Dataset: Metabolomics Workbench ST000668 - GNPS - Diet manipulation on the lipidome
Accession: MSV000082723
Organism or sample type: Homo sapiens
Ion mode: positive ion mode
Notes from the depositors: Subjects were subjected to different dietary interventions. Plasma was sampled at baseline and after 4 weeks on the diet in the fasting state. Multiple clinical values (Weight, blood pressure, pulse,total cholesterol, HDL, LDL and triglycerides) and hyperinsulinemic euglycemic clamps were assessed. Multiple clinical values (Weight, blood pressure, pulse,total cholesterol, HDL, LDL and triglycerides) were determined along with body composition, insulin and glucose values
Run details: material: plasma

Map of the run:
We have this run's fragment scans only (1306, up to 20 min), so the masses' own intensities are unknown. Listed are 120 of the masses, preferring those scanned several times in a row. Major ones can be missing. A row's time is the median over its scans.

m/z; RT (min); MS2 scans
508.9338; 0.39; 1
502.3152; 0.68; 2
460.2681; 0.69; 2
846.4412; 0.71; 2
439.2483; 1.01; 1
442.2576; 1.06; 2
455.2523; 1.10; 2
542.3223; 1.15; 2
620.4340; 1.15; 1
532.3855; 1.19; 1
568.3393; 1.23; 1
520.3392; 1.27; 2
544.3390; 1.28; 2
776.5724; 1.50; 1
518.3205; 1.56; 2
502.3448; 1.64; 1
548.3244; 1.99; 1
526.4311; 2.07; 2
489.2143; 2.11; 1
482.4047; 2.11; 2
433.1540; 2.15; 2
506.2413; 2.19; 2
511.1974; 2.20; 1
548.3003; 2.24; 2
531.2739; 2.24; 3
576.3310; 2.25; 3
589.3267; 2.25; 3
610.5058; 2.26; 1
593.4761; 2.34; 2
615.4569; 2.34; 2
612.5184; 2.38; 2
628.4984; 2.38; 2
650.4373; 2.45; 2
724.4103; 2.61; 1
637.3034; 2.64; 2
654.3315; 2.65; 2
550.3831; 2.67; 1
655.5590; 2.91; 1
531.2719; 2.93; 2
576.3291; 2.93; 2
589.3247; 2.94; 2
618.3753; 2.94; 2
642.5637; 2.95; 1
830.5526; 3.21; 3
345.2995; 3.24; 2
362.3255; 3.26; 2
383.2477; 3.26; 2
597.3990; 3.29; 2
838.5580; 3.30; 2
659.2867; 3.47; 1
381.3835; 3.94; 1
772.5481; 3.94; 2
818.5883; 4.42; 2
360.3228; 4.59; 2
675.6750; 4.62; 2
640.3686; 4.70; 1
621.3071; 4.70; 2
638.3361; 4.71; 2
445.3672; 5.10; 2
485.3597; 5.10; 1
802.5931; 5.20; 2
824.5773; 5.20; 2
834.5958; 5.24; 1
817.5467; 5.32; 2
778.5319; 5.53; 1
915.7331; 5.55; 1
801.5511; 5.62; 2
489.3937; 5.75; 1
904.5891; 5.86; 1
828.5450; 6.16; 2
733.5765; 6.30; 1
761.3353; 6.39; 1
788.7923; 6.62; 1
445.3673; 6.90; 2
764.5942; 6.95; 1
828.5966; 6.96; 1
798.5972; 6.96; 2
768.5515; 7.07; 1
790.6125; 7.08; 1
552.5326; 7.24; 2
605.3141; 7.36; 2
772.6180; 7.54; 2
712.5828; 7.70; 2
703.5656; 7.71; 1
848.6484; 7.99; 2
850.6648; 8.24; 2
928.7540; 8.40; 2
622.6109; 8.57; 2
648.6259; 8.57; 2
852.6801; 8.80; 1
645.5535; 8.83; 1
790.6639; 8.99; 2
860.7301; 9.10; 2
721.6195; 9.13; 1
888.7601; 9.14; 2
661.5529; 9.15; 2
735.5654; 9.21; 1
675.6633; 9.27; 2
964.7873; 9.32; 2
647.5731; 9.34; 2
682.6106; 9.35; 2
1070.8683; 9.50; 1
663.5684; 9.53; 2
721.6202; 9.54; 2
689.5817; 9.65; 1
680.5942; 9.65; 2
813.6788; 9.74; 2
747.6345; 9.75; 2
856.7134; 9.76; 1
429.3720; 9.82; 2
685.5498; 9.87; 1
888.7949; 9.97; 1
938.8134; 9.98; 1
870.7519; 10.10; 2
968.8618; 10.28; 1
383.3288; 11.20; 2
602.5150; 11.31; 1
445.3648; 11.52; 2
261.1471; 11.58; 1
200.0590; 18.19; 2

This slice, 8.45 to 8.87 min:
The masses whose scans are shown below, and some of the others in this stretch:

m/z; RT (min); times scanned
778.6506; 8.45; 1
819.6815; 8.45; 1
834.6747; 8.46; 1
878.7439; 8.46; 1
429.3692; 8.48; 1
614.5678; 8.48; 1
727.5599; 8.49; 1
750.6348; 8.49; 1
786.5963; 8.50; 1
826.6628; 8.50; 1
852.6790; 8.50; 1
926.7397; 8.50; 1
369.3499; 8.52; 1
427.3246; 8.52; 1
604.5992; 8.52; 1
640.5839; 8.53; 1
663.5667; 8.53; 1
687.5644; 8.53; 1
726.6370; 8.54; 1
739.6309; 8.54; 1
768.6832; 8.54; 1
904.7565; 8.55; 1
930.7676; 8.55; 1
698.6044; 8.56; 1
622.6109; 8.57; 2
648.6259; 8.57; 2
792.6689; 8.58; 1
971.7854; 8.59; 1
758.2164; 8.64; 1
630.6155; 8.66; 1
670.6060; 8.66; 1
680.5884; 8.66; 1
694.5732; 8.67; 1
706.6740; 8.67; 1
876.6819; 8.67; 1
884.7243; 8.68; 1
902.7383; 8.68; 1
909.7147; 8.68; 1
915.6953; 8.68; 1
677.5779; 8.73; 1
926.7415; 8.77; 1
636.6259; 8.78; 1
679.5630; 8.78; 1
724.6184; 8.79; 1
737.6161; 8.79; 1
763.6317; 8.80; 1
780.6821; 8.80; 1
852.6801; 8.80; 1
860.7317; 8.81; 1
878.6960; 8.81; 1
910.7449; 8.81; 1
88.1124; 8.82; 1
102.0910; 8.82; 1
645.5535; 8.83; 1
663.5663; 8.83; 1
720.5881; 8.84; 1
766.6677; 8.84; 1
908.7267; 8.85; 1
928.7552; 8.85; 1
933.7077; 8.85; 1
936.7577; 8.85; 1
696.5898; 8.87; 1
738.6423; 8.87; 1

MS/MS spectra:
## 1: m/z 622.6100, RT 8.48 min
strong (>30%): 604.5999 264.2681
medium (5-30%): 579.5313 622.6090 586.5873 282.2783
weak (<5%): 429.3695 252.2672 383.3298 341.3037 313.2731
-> The fragments point to ceramide: Cer 18:1;O2/22:0, C40H79NO3, [M+H]+.
Annotated peaks: 264.2681 C18H34N+ | 282.2783 C18H36NO+ | 586.5873 C40H76NO+ (loss of 2 H2O) | 604.5999 C40H78NO2+ (loss of H2O) | 622.6090 C40H80NO3+ (precursor)

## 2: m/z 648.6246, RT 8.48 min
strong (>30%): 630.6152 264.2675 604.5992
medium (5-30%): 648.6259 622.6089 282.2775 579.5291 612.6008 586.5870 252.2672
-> The fragments point to ceramide: Cer 18:1;O2/24:1, C42H81NO3, [M+H]+.
Annotated peaks: 252.2672 C17H34N+ | 264.2675 C18H34N+ | 282.2775 C18H36NO+ | 586.5870 C40H76NO+ (loss of C2H6O2) | 604.5992 C40H78NO2+ (loss of C2H4O) | 622.6089 C40H80NO3+ (loss of C2H2) | 630.6152 C42H80NO2+ (loss of H2O) | 648.6259 C42H82NO3+ (precursor)

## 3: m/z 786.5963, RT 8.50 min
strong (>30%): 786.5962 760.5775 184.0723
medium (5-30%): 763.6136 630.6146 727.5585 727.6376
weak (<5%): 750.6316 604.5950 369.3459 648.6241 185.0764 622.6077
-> Fragments are those of a phosphatidylcholine. Mass fits PC 36:2, C44H84NO8P, as [M+H]+. Only the total of carbons and double bonds is known.
Annotated peaks: 184.0723 C5H15NO4P+ | 630.6146 C42H80NO2+ (loss of C2H5O6P) | 648.6241 C42H82NO3+ (loss of C2H3O5P) | 727.5585 C42H80O7P+ (loss of C2H5NO) | 786.5962 C44H85NO8P+ (precursor)

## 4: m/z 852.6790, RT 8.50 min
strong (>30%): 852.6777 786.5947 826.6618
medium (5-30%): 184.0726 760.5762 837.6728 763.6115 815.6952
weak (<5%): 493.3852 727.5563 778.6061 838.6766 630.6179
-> ether phosphatidylcholine; PC O-42:4; C50H94NO7P; [M+H]+.
Annotated peaks: 184.0726 C5H15NO4P+ | 763.6115 C50H84O3P+ | 778.6061 C46H85NO6P+ (loss of C4H10O) | 826.6618 C48H93NO7P+ (loss of C2H2) | 852.6777 C50H95NO7P+ (precursor)

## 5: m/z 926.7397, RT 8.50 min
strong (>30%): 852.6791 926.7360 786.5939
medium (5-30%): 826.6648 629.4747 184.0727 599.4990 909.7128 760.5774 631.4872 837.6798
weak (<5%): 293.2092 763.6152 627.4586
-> Best ion formula, uncertain: C55H101NNaO8+. Another ion of the same compound would help confirm this.

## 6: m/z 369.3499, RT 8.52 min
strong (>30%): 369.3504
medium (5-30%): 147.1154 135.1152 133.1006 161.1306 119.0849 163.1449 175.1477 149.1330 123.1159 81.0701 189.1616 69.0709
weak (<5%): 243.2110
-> The ion is C27H45+. This scan alone may not settle the call.

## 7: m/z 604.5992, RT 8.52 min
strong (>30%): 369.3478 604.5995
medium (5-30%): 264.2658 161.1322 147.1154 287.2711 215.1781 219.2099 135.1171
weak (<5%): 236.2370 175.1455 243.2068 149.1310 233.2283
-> Appears at about the same time as scan 1, and the two masses fit one molecule, C40H79NO3, as [M+H]+ there and [M+H-H2O]+ here. Going by this scan only: Small ions: 161.1322 C12H17+, 135.1171 C10H15+.

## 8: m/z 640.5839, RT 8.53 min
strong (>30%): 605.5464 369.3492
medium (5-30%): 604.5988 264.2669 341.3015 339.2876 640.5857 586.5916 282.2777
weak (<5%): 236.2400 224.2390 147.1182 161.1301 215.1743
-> The ion is C39H78NO5+. (p = 0.97).
Annotated peaks: 264.2669 C18H34N+ | 282.2777 C18H36NO+ | 339.2876 C21H39O3+ | 605.5464 C39H73O4+ (loss of H2O + NH3) | 640.5857 C39H78NO5+ (precursor)

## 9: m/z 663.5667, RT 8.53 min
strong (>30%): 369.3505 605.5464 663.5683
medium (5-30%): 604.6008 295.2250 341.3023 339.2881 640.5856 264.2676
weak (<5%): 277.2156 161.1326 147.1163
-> C45H75O3+; most likely C45H74O3 as [M+H]+. No structure assigned. (p = 0.91). Class: Steroids and steroid derivatives.
Candidates for C45H74O3 [M+H]+, with the chance of each: CCCCCc1oc(CCCCCCC(=O)OC2CCC3(C)C(=CCC4C3CCC3(C)C(C(C)CCCC(C)C)CCC43)C2)c(C)c1C: 0.14 | other: 0.86
Annotated peaks: 277.2156 C18H29O2+ | 295.2250 C18H31O3+ | 339.2881 C21H39O3+ | 341.3023 C21H41O3+ | 369.3505 C27H45+ | 663.5683 C45H75O3+ (precursor)

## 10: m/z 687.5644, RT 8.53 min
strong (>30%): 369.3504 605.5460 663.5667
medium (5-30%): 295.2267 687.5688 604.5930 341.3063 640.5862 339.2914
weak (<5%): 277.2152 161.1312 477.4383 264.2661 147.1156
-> C47H75O3+; most likely C47H74O3 as [M+H]+. No structure assigned. (p = 0.73).
Annotated peaks: 161.1312 C12H17+ | 277.2152 C18H29O2+ | 295.2267 C18H31O3+ | 341.3063 C21H41O3+ | 369.3504 C27H45+ | 687.5688 C47H75O3+ (precursor)

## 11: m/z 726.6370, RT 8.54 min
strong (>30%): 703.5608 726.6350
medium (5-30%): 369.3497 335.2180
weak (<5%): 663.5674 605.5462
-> Best ion formula, uncertain: C47H84NO4+. This scan alone may not settle the call. Much of the strong signal is not assigned to this ion.

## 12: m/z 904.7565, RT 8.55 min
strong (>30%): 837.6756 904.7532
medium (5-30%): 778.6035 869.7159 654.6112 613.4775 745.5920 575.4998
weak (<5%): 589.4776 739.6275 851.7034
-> The ion is C55H102NO8+. Much of the strong signal is not assigned to this ion.

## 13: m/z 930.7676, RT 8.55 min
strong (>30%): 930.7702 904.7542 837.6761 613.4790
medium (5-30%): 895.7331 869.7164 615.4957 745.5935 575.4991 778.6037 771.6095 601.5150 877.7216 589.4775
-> Best ion formula, uncertain: C57H104NO8+. This scan alone may not settle the call. (p = 0.89).
Annotated peaks: 575.4991 C37H67O4+ | 589.4775 C37H65O5+ | 601.5150 C39H69O4+ | 613.4790 C39H65O5+ | 615.4957 C39H67O5+ | 745.5935 C46H81O7+ (loss of C11H23NO) | 771.6095 C48H83O7+ (loss of C9H21NO) | 869.7164 C55H97O7+ (loss of C2H7NO) | 877.7216 C57H97O6+ (loss of 2 H2O + NH3) | 895.7331 C57H99O7+ (loss of H2O + NH3) | 904.7542 C55H102NO8+ (loss of C2H2) | 930.7702 C57H104NO8+ (precursor)

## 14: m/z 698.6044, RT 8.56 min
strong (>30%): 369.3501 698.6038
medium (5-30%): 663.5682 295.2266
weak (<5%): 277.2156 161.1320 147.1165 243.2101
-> C45H80NO4+; most likely C45H76O4 as [M+NH4]+. No structure assigned. (p = 0.99).
Annotated peaks: 161.1320 C12H17+ | 277.2156 C18H29O2+ | 295.2266 C18H31O3+ | 369.3501 C27H45+ | 663.5682 C45H75O3+ (loss of H2O + NH3) | 698.6038 C45H80NO4+ (precursor)

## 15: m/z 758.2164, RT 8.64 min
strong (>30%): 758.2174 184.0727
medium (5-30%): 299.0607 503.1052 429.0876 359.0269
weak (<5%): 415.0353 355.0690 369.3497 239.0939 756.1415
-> Likely siloxane background ion. (p = 0.95)

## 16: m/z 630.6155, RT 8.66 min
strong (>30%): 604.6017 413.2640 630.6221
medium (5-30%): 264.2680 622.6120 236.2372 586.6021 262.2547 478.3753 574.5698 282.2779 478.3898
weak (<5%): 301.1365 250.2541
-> Probably Cer 42:2;O2, C42H81NO3, as [M+H-H2O]+. (p = 0.74).
Annotated peaks: 236.2372 C16H30N+ | 250.2541 C17H32N+ | 264.2680 C18H34N+ | 282.2779 C18H36NO+ | 604.6017 C40H78NO2+ (loss of C2H2) | 630.6221 C42H80NO2+ (precursor)

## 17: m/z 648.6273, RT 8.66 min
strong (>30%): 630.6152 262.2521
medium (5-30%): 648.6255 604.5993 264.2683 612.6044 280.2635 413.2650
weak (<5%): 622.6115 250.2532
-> The ion is C42H82NO3+. (p = 1.00).
Annotated peaks: 262.2521 C18H32N+ | 264.2683 C18H34N+ | 280.2635 C18H34NO+ | 604.5993 C40H78NO2+ (loss of C2H4O) | 612.6044 C42H78NO+ (loss of 2 H2O) | 630.6152 C42H80NO2+ (loss of H2O) | 648.6255 C42H82NO3+ (precursor)

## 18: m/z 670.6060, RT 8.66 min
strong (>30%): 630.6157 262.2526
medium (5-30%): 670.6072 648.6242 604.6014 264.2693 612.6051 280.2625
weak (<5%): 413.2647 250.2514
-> Elutes with scan 16, and together they fit one molecule, C42H81NO3, as [M+H-H2O]+ there and [M+Na]+ here. Tentatively the lipid Cer 42:2;O2 (C42H81NO3, [M+Na]+). (p = 0.53).
Annotated peaks: 262.2526 C18H32N+ | 264.2693 C18H34N+ | 280.2625 C18H34NO+ | 670.6072 C42H81NNaO3+ (precursor)

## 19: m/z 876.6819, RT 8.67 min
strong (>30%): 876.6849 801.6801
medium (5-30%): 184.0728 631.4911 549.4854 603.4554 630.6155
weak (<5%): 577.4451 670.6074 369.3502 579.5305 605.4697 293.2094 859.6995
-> Best ion formula, uncertain: C52H95NO7P+.

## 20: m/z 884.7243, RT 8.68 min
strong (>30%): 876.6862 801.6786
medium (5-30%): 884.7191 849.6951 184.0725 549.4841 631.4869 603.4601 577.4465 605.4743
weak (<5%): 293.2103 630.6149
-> Best ion formula, uncertain: C55H98NO7+. Another ion of the same compound would help confirm this. Much of the strong signal is not assigned to this ion.

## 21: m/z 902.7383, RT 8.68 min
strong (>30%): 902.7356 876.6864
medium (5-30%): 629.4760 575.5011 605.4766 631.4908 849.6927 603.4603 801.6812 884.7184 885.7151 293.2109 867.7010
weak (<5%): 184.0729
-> Best ion formula, uncertain: C55H100NO8+. (p = 0.89).
Annotated peaks: 293.2109 C18H29O3+ | 575.5011 C37H67O4+ | 603.4603 C37H63O6+ | 605.4766 C37H65O6+ | 629.4760 C39H65O6+ | 631.4908 C39H67O6+ | 801.6812 C50H91NO6+• | 849.6927 C55H93O6+ (loss of 2 H2O + NH3) | 867.7010 C55H95O7+ (loss of H2O + NH3) | 885.7151 C55H97O8+ (loss of NH3) | 902.7356 C55H100NO8+ (precursor)

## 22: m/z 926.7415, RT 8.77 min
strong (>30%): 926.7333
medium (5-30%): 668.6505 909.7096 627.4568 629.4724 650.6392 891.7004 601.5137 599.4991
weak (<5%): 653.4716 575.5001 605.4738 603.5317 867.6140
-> Best ion formula, uncertain: C55H101NNaO8+. Another ion of the same compound would help confirm this. (p = 0.76).
Annotated peaks: 601.5137 C37H70NaO4+ | 627.4568 C37H64NaO6+ | 650.6392 C42H84NO3+ | 653.4716 C39H66NaO6+ | 668.6505 C42H86NO4+ | 909.7096 C55H98NaO8+ (loss of NH3) | 926.7333 C55H101NNaO8+ (precursor)

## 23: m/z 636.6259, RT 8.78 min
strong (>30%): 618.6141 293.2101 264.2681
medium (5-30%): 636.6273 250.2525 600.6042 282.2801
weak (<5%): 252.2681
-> ceramide; Cer 41:1;O2; C41H81NO3; [M+H]+. Only the total of carbons and double bonds is known.
Annotated peaks: 250.2525 C17H32N+ | 264.2681 C18H34N+ | 282.2801 C18H36NO+ | 600.6042 C41H78NO+ (loss of 2 H2O) | 618.6141 C41H80NO2+ (loss of H2O) | 636.6273 C41H82NO3+ (precursor)

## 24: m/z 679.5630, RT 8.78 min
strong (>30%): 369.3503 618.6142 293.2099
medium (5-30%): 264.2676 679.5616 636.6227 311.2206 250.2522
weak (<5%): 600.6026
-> The ion is C45H75O4+. (p = 0.95). Class: Steroids and steroid derivatives.
Annotated peaks: 293.2099 C18H29O3+ | 311.2206 C18H31O4+ | 369.3503 C27H45+ | 679.5616 C45H75O4+ (precursor)

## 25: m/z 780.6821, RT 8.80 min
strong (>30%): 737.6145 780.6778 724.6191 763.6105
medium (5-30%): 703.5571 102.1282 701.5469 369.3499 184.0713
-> Precursor loses C4H8 to 724.6191. Small ions: 102.1282 C6H16N+.

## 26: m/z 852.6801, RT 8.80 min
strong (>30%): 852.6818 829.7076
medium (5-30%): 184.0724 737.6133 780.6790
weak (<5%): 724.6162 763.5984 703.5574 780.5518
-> [M+H]+ of PC O-42:4, C50H94NO7P (rule-based lipid annotation).
Annotated peaks: 184.0724 C5H15NO4P+ | 703.5574 C40H80O7P+ (loss of C10H15N) | 763.5984 C46H84O6P+ (loss of C4H11NO) | 852.6818 C50H95NO7P+ (precursor)

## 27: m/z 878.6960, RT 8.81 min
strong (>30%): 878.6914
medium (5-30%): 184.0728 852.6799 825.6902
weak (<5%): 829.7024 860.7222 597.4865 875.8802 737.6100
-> [M+H]+ of PC O-44:5, C52H96NO7P (rule-based lipid annotation). Only the total of carbons and double bonds is known.
Annotated peaks: 184.0728 C5H15NO4P+ | 852.6799 C50H95NO7P+ (loss of C2H2) | 878.6914 C52H97NO7P+ (precursor)

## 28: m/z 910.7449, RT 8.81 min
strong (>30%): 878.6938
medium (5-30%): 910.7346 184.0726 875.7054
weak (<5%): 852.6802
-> C57H100NO7+; most likely C57H96O7 as [M+NH4]+. No structure assigned. This scan alone may not settle the call. (p = 0.79).
Annotated peaks: 875.7054 C57H95O6+ (loss of H2O + NH3) | 878.6938 C56H94O7+•

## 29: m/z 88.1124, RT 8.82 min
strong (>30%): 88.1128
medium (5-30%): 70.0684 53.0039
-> Best ion formula, uncertain: C5H14N+. May be an in-source fragment.

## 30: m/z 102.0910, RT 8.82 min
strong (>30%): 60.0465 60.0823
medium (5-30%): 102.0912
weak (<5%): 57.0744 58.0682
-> Best ion formula, uncertain: C5H12NO+.

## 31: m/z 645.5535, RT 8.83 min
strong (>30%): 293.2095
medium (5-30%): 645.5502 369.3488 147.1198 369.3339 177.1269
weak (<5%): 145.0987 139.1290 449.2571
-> Best ion formula, uncertain: C45H73O2+. This scan alone may not settle the call. Much of the strong signal is not assigned to this ion.

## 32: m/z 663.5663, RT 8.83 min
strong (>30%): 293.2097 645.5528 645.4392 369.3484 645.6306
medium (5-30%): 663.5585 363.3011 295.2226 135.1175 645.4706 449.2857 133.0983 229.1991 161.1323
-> Small ions: 161.1323 C12H17+, 135.1175 C10H15+.

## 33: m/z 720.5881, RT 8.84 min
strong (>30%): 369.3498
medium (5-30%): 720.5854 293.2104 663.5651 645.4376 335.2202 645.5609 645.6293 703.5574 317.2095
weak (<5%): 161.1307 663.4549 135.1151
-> C47H78NO4+; most likely C47H74O4 as [M+NH4]+. No structure assigned. (p = 0.93).
Candidates for C47H74O4 [M+NH4]+, with the chance of each: CCCCCC(O)C=CC1C(=O)C=CC1CC=CCCCC(=O)OC1CCC2(C)C(=CCC3C2CCC2(C)C(C(C)CCCC(C)C)CCC32)C1: 0.52 | other: 0.48
Annotated peaks: 293.2104 C18H29O3+ | 317.2095 C20H29O3+ | 335.2202 C20H31O4+ | 369.3498 C27H45+ | 645.5609 C45H73O2+ (loss of C2H5NO2) | 720.5854 C47H78NO4+ (precursor)

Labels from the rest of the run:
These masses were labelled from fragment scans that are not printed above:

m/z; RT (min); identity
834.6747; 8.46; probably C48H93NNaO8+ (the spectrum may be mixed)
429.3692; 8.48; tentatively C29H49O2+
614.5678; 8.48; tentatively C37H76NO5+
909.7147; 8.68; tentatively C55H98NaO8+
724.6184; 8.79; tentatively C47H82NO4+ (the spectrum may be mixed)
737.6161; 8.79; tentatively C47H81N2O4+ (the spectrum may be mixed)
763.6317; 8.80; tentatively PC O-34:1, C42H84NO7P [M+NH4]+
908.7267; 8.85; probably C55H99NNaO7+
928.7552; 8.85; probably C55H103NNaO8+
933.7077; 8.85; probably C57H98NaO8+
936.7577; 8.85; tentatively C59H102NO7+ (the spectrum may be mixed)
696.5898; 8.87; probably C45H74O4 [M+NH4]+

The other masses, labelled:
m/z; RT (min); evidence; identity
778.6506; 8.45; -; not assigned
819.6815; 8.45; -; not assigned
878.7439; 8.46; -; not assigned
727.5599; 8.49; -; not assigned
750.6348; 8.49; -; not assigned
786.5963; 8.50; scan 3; PC 36:2, C44H84NO8P [M+H]+
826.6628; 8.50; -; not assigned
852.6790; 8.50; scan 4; PC O-42:4, C50H94NO7P [M+H]+
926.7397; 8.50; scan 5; tentatively C55H101NNaO8+
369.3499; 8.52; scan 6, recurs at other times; probably C27H45+ (perhaps background, or a peak's tail)
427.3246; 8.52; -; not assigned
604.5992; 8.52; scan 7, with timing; probably [M+H-H2O]+ of the molecule that gives 622.6109 (Cer 18:1;O2/22:0)
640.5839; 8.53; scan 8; C39H78NO5+
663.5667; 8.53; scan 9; probably C45H74O3 [M+H]+
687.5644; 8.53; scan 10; probably C47H74O3 [M+H]+
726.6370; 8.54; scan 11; tentatively C47H84NO4+ (the spectrum may be mixed)
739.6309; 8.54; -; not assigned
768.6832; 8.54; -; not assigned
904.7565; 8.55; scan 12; probably C55H102NO8+ (the spectrum may be mixed)
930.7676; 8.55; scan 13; tentatively C57H104NO8+
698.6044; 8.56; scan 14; probably C45H76O4 [M+NH4]+
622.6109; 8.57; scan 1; Cer 18:1;O2/22:0, C40H79NO3 [M+H]+
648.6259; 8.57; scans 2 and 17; Cer 18:1;O2/24:1, C42H81NO3 [M+H]+
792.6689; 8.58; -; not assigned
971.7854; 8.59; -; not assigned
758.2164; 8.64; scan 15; probably a siloxane background ion
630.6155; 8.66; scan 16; likely Cer 42:2;O2, C42H81NO3 [M+H-H2O]+
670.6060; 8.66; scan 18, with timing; probably [M+Na]+ of the molecule that gives 630.6155 (likely Cer 42:2;O2)
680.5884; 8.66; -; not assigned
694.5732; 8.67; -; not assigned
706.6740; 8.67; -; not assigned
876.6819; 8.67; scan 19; tentatively C52H95NO7P+
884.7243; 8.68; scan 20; tentatively C55H98NO7+ (the spectrum may be mixed)
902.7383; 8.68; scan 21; tentatively C55H100NO8+
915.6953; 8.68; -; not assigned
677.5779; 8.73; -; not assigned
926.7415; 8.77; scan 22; tentatively C55H101NNaO8+
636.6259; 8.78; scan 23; Cer 41:1;O2, C41H81NO3 [M+H]+
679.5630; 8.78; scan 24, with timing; probably [M+H]+ of the molecule that gives 696.5898 (C45H74O4)
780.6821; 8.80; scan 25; not assigned
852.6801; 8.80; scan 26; PC O-42:4, C50H94NO7P [M+H]+
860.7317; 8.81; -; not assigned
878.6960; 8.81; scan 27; PC O-44:5, C52H96NO7P [M+H]+
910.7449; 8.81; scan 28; probably C57H96O7 [M+NH4]+
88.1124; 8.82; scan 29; tentatively C5H14N+
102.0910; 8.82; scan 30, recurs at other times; tentatively C5H12NO+ (perhaps background, or a peak's tail)
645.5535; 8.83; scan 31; tentatively C45H73O2+ (the spectrum may be mixed)
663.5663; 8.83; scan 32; not assigned
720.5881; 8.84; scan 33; probably C47H74O4 [M+NH4]+
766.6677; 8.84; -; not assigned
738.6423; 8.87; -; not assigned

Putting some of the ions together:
- At 8.57 min, 2 masses probably come from one molecule, Cer 18:1;O2/22:0 (C40H79NO3): 622.6109 [M+H]+ and 604.5992 [M+H-H2O]+.
- At 8.66 min, 2 masses probably come from one molecule, likely Cer 42:2;O2 (C42H81NO3): 630.6155 [M+H-H2O]+ and 670.6060 [M+Na]+.
- At 8.87 min, 2 masses probably come from one molecule, C45H74O4: 696.5898 [M+NH4]+ and 679.5630 [M+H]+.